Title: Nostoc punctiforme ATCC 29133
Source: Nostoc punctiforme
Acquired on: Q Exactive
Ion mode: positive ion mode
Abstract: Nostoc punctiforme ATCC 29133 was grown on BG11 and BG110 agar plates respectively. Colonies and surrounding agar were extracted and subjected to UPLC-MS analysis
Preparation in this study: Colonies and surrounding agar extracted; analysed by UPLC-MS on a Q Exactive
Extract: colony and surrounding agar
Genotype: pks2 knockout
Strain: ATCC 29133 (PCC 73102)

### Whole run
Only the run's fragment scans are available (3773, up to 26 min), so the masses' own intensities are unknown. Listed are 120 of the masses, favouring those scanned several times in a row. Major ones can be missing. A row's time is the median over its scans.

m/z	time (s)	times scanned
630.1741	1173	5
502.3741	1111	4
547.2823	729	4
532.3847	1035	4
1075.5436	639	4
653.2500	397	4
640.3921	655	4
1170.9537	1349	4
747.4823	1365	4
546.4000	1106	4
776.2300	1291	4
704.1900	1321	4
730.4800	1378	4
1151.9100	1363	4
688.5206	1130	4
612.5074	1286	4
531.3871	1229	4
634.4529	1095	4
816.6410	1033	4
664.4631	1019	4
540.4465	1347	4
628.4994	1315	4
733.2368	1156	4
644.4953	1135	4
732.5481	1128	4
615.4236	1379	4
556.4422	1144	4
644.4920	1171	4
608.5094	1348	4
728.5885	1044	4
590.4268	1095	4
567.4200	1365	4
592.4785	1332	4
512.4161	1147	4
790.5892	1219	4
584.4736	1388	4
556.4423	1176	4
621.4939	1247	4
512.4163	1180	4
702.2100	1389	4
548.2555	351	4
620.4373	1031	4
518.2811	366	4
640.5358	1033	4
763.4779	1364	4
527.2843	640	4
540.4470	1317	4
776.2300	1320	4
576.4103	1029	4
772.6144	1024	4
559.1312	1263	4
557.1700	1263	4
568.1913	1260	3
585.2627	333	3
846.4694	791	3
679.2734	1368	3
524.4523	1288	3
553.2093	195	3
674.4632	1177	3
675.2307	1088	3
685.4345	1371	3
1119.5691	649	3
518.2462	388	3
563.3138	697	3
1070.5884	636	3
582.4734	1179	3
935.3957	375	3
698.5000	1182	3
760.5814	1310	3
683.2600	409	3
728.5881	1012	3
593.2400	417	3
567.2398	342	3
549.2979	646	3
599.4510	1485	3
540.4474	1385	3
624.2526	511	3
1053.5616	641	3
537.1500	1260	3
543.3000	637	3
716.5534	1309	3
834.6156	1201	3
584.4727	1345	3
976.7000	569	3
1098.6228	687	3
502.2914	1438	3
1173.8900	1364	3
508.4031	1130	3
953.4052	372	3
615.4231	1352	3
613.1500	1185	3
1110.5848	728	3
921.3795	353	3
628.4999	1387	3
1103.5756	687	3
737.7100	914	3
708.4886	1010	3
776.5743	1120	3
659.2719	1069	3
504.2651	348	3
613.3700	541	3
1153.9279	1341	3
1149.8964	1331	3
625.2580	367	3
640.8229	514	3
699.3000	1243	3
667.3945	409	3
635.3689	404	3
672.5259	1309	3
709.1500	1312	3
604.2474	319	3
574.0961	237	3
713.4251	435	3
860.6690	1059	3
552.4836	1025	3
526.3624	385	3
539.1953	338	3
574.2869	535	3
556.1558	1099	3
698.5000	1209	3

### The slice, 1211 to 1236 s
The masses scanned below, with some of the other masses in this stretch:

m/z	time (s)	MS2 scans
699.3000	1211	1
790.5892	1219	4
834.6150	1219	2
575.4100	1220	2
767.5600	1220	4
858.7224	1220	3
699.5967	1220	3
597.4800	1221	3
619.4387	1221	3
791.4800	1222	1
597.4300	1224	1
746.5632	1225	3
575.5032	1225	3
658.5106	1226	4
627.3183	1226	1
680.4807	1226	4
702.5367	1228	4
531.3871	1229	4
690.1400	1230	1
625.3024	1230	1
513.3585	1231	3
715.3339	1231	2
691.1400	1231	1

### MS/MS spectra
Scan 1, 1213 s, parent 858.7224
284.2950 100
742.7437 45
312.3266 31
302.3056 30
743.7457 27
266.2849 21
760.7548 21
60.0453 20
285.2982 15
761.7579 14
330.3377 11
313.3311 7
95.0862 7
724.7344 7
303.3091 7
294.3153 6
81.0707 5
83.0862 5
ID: By mass alone: 95.0862 C7H11+, 81.0707 C6H9+, 60.0453 C2H6NO+.

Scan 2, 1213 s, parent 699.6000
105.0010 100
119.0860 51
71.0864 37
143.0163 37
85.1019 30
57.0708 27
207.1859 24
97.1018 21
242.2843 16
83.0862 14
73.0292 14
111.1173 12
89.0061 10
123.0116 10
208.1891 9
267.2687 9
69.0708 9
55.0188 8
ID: Best ion formula, uncertain: C42H83O5S+.
Annotated peaks: m/z 267.2687 C18H35O+; m/z 143.0163 C6H7O2S+; m/z 123.0116 C3H7O3S+; m/z 119.0860 C9H11+; m/z 111.1173 C8H15+; m/z 105.0010 C3H5O2S+; m/z 97.1018 C7H13+; m/z 89.0061 C3H5OS+; m/z 85.1019 C6H13+; m/z 83.0862 C6H11+; m/z 73.0292 C3H5O2+; m/z 71.0864 C5H11+; m/z 69.0708 C5H9+; m/z 57.0708 C4H9+; m/z 55.0188 C3H3O+

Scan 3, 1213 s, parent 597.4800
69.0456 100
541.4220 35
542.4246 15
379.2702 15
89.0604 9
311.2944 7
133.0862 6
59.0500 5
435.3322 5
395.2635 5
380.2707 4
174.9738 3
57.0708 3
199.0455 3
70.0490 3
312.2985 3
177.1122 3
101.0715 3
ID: Mass differences fit C4H8 to 541.4220. By mass alone: 89.0604 C4H9O2+, 69.0456 C3H5N2+, 59.0500 C3H7O+.

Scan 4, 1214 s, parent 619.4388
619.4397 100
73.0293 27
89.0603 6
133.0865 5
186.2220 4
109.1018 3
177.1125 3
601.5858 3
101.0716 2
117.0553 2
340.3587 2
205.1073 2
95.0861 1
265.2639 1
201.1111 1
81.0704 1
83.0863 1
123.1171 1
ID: By mass alone: 117.0553 C5H9O3+, 109.1018 C8H13+, 101.0716 C4H9N2O+, 89.0603 C4H9O2+, 73.0293 C3H5O2+. Possible markers: 89.0603 (polyethylene glycol unit).

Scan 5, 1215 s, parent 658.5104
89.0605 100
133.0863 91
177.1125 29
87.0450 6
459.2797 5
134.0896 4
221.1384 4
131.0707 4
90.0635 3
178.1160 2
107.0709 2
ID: Likely formula C33H68O11 ([M+NH4]+, ion C33H72NO11+). Likely class: Organooxygen compounds.
Candidates for C33H68O11 [M+NH4]+, with the chance of each: C13-Alcohol-10-ethoxylate, CCCCCCCCCCCCCOCCOCCOCCOCCOCCOCCOCCOCCOCCOCCO: 23%; CCCCCCCCCCCC(C)OCCOCCOCCOCCOCCOCCOCCOCCOCCOCCO: 20%; CC(C)CCCCCCCCCCOCCOCCOCCOCCOCCOCCOCCOCCOCCOCCO: 5%; other: 52%
Annotated peaks: m/z 459.2797 C20H43O11+; m/z 177.1125 C8H17O4+; m/z 133.0863 C6H13O3+; m/z 89.0605 C4H9O2+; m/z 87.0450 C4H7O2+

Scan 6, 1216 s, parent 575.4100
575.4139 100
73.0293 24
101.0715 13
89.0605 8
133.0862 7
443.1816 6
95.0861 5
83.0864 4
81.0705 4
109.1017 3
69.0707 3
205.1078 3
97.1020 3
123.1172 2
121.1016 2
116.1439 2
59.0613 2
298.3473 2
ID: Likely formula C29H60O9 ([M+Na]+, ion C29H60NaO9+). This ion alone may not settle the call.
Annotated peaks: m/z 575.4139 C29H60NaO9+ (precursor); m/z 205.1078 C9H17O5+; m/z 133.0862 C6H13O3+; m/z 123.1172 C9H15+; m/z 121.1016 C9H13+; m/z 109.1017 C8H13+; m/z 97.1020 C7H13+; m/z 95.0861 C7H11+; m/z 89.0605 C4H9O2+; m/z 83.0864 C6H11+; m/z 81.0705 C6H9+; m/z 73.0293 C3H5O2+; m/z 69.0707 C5H9+

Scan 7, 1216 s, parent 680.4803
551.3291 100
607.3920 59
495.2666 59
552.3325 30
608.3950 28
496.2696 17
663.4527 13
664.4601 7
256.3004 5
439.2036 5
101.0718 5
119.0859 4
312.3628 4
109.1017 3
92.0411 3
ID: [M+NH4]+ of C42H63O4P, probably Tris(2,4-di-tert-butylphenyl)phosphate, CC(C)(C)c1ccc(OP(=O)(Oc2ccc(C(C)(C)C)cc2C(C)(C)C)Oc2ccc(C(C)(C)C)cc2C(C)(C)C)c(C(C)(C)C)c1. Likely class: Organic phosphoric acids and derivatives.
Candidates for C42H63O4P [M+NH4]+, with the chance of each: Tris(2,4-di-tert-butylphenyl)phosphate, CC(C)(C)c1ccc(OP(=O)(Oc2ccc(C(C)(C)C)cc2C(C)(C)C)Oc2ccc(C(C)(C)C)cc2C(C)(C)C)c(C(C)(C)C)c1: 79%; other: 21%
Annotated peaks: m/z 663.4527 C42H64O4P+ (NH3 lost); m/z 607.3920 C38H56O4P+ (C4H11N lost); m/z 551.3291 C34H48O4P+; m/z 495.2666 C30H40O4P+; m/z 439.2036 C26H32O4P+; m/z 312.3628 C21H46N+; m/z 256.3004 C17H38N+; m/z 119.0859 C9H11+

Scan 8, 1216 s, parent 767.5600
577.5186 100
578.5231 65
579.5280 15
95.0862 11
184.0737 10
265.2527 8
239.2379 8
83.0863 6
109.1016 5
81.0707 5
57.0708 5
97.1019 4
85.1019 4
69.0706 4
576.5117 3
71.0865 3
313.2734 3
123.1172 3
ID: By mass alone: 109.1016 C8H13+, 95.0862 C7H11+, 83.0863 C6H11+, 81.0707 C6H9+.

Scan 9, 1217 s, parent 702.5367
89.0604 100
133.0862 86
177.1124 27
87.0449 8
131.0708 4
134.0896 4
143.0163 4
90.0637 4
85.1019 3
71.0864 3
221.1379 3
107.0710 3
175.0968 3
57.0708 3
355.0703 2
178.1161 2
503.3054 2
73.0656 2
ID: Best ion formula, uncertain: C35H76NO12+.
Candidates for C35H72O12 [M+NH4]+, with the chance of each: CCCCCCCCCCCCCOCCOCCOCCOCCOCCOCCOCCOCCOCCOCCOCCO: 41%; other: 59%
Annotated peaks: m/z 177.1124 C8H17O4+; m/z 133.0862 C6H13O3+; m/z 131.0708 C6H11O3+; m/z 89.0604 C4H9O2+; m/z 87.0449 C4H7O2+

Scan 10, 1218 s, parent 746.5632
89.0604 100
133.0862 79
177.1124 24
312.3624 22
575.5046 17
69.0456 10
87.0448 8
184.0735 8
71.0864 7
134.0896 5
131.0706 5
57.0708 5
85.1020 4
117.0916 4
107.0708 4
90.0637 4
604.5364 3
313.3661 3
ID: Best ion formula, uncertain: C37H80NO13+. Likely class: Organooxygen compounds.
Annotated peaks: m/z 312.3624 C21H46N+; m/z 177.1124 C8H17O4+; m/z 133.0862 C6H13O3+; m/z 131.0706 C6H11O3+; m/z 117.0916 C6H13O2+; m/z 89.0604 C4H9O2+; m/z 87.0448 C4H7O2+; m/z 85.1020 C6H13+; m/z 71.0864 C5H11+; m/z 57.0708 C4H9+

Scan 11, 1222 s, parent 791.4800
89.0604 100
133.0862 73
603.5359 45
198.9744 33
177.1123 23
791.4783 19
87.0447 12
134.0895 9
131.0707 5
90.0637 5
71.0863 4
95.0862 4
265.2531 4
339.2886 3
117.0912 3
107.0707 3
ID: By mass alone: 89.0604 C4H9O2+, 87.0447 C4H7O2+. Possible markers: 89.0604 (polyethylene glycol unit).

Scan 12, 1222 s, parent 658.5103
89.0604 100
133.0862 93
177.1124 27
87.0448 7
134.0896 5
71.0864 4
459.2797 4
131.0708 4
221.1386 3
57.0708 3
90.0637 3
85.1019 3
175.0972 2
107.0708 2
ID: Likely formula C33H68O11 ([M+NH4]+, ion C33H72NO11+). Likely class: Organooxygen compounds.
Candidates for C33H68O11 [M+NH4]+, with the chance of each: C13-Alcohol-10-ethoxylate, CCCCCCCCCCCCCOCCOCCOCCOCCOCCOCCOCCOCCOCCOCCO: 23%; CCCCCCCCCCCC(C)OCCOCCOCCOCCOCCOCCOCCOCCOCCOCCO: 20%; CC(C)CCCCCCCCCCOCCOCCOCCOCCOCCOCCOCCOCCOCCOCCO: 5%; other: 52%
Annotated peaks: m/z 459.2797 C20H43O11+; m/z 177.1124 C8H17O4+; m/z 133.0862 C6H13O3+; m/z 89.0604 C4H9O2+; m/z 87.0448 C4H7O2+; m/z 71.0864 C5H11+

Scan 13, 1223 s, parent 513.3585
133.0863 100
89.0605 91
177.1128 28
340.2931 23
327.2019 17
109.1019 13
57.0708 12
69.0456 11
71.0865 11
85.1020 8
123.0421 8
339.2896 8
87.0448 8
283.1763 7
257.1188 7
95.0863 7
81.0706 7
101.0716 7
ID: By mass alone: 109.1019 C8H13+, 101.0716 C4H9N2O+, 95.0863 C7H11+, 89.0605 C4H9O2+, 87.0448 C4H7O2+, 85.1020 C6H13+, 81.0706 C6H9+, 71.0865 C5H11+, 69.0456 C3H5N2+, 57.0708 C4H9+. Possible markers: 89.0605 (polyethylene glycol unit).

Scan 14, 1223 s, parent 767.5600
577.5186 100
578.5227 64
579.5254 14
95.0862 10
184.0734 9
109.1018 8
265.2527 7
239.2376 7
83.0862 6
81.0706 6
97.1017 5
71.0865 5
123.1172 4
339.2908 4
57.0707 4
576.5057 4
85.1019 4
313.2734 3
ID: By mass alone: 109.1018 C8H13+, 95.0862 C7H11+, 83.0862 C6H11+, 81.0706 C6H9+.

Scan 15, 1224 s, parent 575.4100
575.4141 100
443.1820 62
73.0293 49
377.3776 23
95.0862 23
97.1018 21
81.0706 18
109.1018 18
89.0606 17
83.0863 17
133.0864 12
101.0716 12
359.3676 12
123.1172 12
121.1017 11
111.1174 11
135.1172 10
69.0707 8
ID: Likely formula C29H60O9 ([M+Na]+, ion C29H60NaO9+). This ion alone may not settle the call.
Annotated peaks: m/z 575.4141 C29H60NaO9+ (precursor); m/z 135.1172 C10H15+; m/z 133.0864 C6H13O3+; m/z 123.1172 C9H15+; m/z 121.1017 C9H13+; m/z 111.1174 C8H15+; m/z 109.1018 C8H13+; m/z 97.1018 C7H13+; m/z 95.0862 C7H11+; m/z 89.0606 C4H9O2+; m/z 83.0863 C6H11+; m/z 81.0706 C6H9+; m/z 73.0293 C3H5O2+; m/z 69.0707 C5H9+

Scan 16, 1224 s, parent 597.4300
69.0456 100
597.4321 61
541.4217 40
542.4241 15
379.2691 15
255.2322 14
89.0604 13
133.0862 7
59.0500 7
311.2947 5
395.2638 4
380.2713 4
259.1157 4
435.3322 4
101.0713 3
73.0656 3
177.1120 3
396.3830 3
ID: By mass alone: 89.0604 C4H9O2+, 69.0456 C3H5N2+, 59.0500 C3H7O+.

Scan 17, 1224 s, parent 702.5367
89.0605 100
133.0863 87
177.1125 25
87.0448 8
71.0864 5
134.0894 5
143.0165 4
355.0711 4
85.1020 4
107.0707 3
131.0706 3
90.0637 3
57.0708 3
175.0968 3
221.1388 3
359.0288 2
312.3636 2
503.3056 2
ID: Best ion formula, uncertain: C35H76NO12+.
Candidates for C35H72O12 [M+NH4]+, with the chance of each: CCCCCCCCCCCCCOCCOCCOCCOCCOCCOCCOCCOCCOCCOCCOCCO: 41%; other: 59%
Annotated peaks: m/z 177.1125 C8H17O4+; m/z 133.0863 C6H13O3+; m/z 89.0605 C4H9O2+; m/z 87.0448 C4H7O2+; m/z 71.0864 C5H11+

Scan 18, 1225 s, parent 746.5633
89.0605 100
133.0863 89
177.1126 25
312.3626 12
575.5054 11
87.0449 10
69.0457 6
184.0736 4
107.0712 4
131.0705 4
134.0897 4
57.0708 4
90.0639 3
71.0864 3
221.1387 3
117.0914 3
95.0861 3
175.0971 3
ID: Best ion formula, uncertain: C37H80NO13+. Likely class: Organooxygen compounds.
Candidates for C37H76O13 [M+NH4]+, with the chance of each: CCCCCCCCCCCCCOCCOCCOCCOCCOCCOCCOCCOCCOCCOCCOCCOCCO: 16%; CCCCCCCCCCCC(C)OCCOCCOCCOCCOCCOCCOCCOCCOCCOCCOCCOCCO (in silico): 6%; other: 78%
Annotated peaks: m/z 312.3626 C21H46N+; m/z 177.1126 C8H17O4+; m/z 133.0863 C6H13O3+; m/z 107.0712 C4H11O3+; m/z 89.0605 C4H9O2+; m/z 87.0449 C4H7O2+

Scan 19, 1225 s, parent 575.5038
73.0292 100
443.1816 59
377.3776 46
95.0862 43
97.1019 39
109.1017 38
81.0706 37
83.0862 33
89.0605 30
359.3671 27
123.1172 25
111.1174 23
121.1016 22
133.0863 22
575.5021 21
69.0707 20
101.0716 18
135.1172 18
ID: Best ion formula, uncertain: C37H67O4+.
Annotated peaks: m/z 575.5021 C37H67O4+ (precursor); m/z 377.3776 C26H49O+; m/z 359.3671 C26H47+; m/z 135.1172 C10H15+; m/z 123.1172 C9H15+; m/z 121.1016 C9H13+; m/z 111.1174 C8H15+; m/z 109.1017 C8H13+; m/z 97.1019 C7H13+; m/z 95.0862 C7H11+; m/z 83.0862 C6H11+; m/z 81.0706 C6H9+; m/z 73.0292 C3H5O2+; m/z 69.0707 C5H9+

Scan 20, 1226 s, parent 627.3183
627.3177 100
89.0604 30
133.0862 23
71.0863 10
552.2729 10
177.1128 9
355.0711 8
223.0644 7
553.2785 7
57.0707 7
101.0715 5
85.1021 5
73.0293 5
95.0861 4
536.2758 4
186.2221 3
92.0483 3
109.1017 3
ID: By mass alone: 109.1017 C8H13+, 101.0715 C4H9N2O+, 95.0861 C7H11+, 89.0604 C4H9O2+, 85.1021 C6H13+, 73.0293 C3H5O2+, 71.0863 C5H11+, 57.0707 C4H9+. Possible markers: 89.0604 (polyethylene glycol unit).

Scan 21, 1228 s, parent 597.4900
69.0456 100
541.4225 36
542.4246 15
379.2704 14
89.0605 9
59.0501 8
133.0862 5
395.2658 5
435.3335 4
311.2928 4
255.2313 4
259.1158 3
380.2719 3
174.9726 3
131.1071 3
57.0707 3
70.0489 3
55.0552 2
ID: Best ion formula, uncertain: C37H66NaO4+. This ion alone may not settle the call. Some main peaks are unassigned, so the spectrum may be mixed.

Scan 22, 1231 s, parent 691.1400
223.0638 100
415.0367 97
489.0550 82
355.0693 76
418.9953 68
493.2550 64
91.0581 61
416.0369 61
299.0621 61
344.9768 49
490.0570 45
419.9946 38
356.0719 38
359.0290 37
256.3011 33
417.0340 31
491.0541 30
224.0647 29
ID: Not annotated.

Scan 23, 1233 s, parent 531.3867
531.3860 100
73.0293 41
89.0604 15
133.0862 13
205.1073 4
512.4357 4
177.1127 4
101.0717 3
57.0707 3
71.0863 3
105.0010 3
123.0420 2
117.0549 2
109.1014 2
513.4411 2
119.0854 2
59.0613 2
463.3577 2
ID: Likely formula C27H56O8 ([M+Na]+, ion C27H56NaO8+). Likely class: Organooxygen compounds. This ion alone may not settle the call.
Annotated peaks: m/z 531.3860 C27H56NaO8+ (precursor); m/z 205.1073 C9H17O5+; m/z 119.0854 C9H11+; m/z 117.0549 C5H9O3+; m/z 109.1014 C8H13+; m/z 73.0293 C3H5O2+; m/z 71.0863 C5H11+; m/z 57.0707 C4H9+

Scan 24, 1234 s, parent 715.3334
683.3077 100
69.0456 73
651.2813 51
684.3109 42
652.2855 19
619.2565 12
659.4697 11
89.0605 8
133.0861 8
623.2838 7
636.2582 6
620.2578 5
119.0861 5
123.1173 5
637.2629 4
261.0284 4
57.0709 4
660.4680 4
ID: Mass differences fit CH4O to 683.3077. By mass alone: 89.0605 C4H9O2+, 69.0456 C3H5N2+.

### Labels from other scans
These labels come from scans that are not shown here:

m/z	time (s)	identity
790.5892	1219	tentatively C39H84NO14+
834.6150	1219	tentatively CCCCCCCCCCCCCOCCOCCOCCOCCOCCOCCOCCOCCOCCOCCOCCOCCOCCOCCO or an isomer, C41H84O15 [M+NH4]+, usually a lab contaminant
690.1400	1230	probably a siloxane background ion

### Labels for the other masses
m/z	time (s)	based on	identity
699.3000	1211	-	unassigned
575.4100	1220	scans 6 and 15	probably C29H60O9 [M+Na]+
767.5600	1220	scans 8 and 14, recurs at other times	unassigned (perhaps background, or a peak's tail)
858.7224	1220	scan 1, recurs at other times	unassigned (perhaps background, or a peak's tail)
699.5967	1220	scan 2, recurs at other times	tentatively C42H83O5S+ (perhaps background, or a peak's tail)
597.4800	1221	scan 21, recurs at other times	tentatively C37H66NaO4+ (the spectrum may be mixed) (perhaps background, or a peak's tail)
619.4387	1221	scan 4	unassigned
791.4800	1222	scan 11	unassigned
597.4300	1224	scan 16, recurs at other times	unassigned (perhaps background, or a peak's tail)
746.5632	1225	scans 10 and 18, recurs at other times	tentatively C37H80NO13+ (perhaps background, or a peak's tail)
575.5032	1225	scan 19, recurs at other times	tentatively C37H67O4+ (perhaps background, or a peak's tail)
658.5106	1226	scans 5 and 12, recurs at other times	probably C33H68O11 [M+NH4]+ (perhaps background, or a peak's tail)
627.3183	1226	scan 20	unassigned
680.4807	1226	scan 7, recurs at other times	likely Tris(2,4-di-tert-butylphenyl)phosphate, C42H63O4P [M+NH4]+, usually a lab contaminant (perhaps background, or a peak's tail)
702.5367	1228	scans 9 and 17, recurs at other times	tentatively C35H76NO12+ (perhaps background, or a peak's tail)
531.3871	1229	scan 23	probably C27H56O8 [M+Na]+
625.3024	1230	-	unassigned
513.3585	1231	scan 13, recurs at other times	unassigned (perhaps background, or a peak's tail)
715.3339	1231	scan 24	unassigned
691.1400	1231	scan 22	unassigned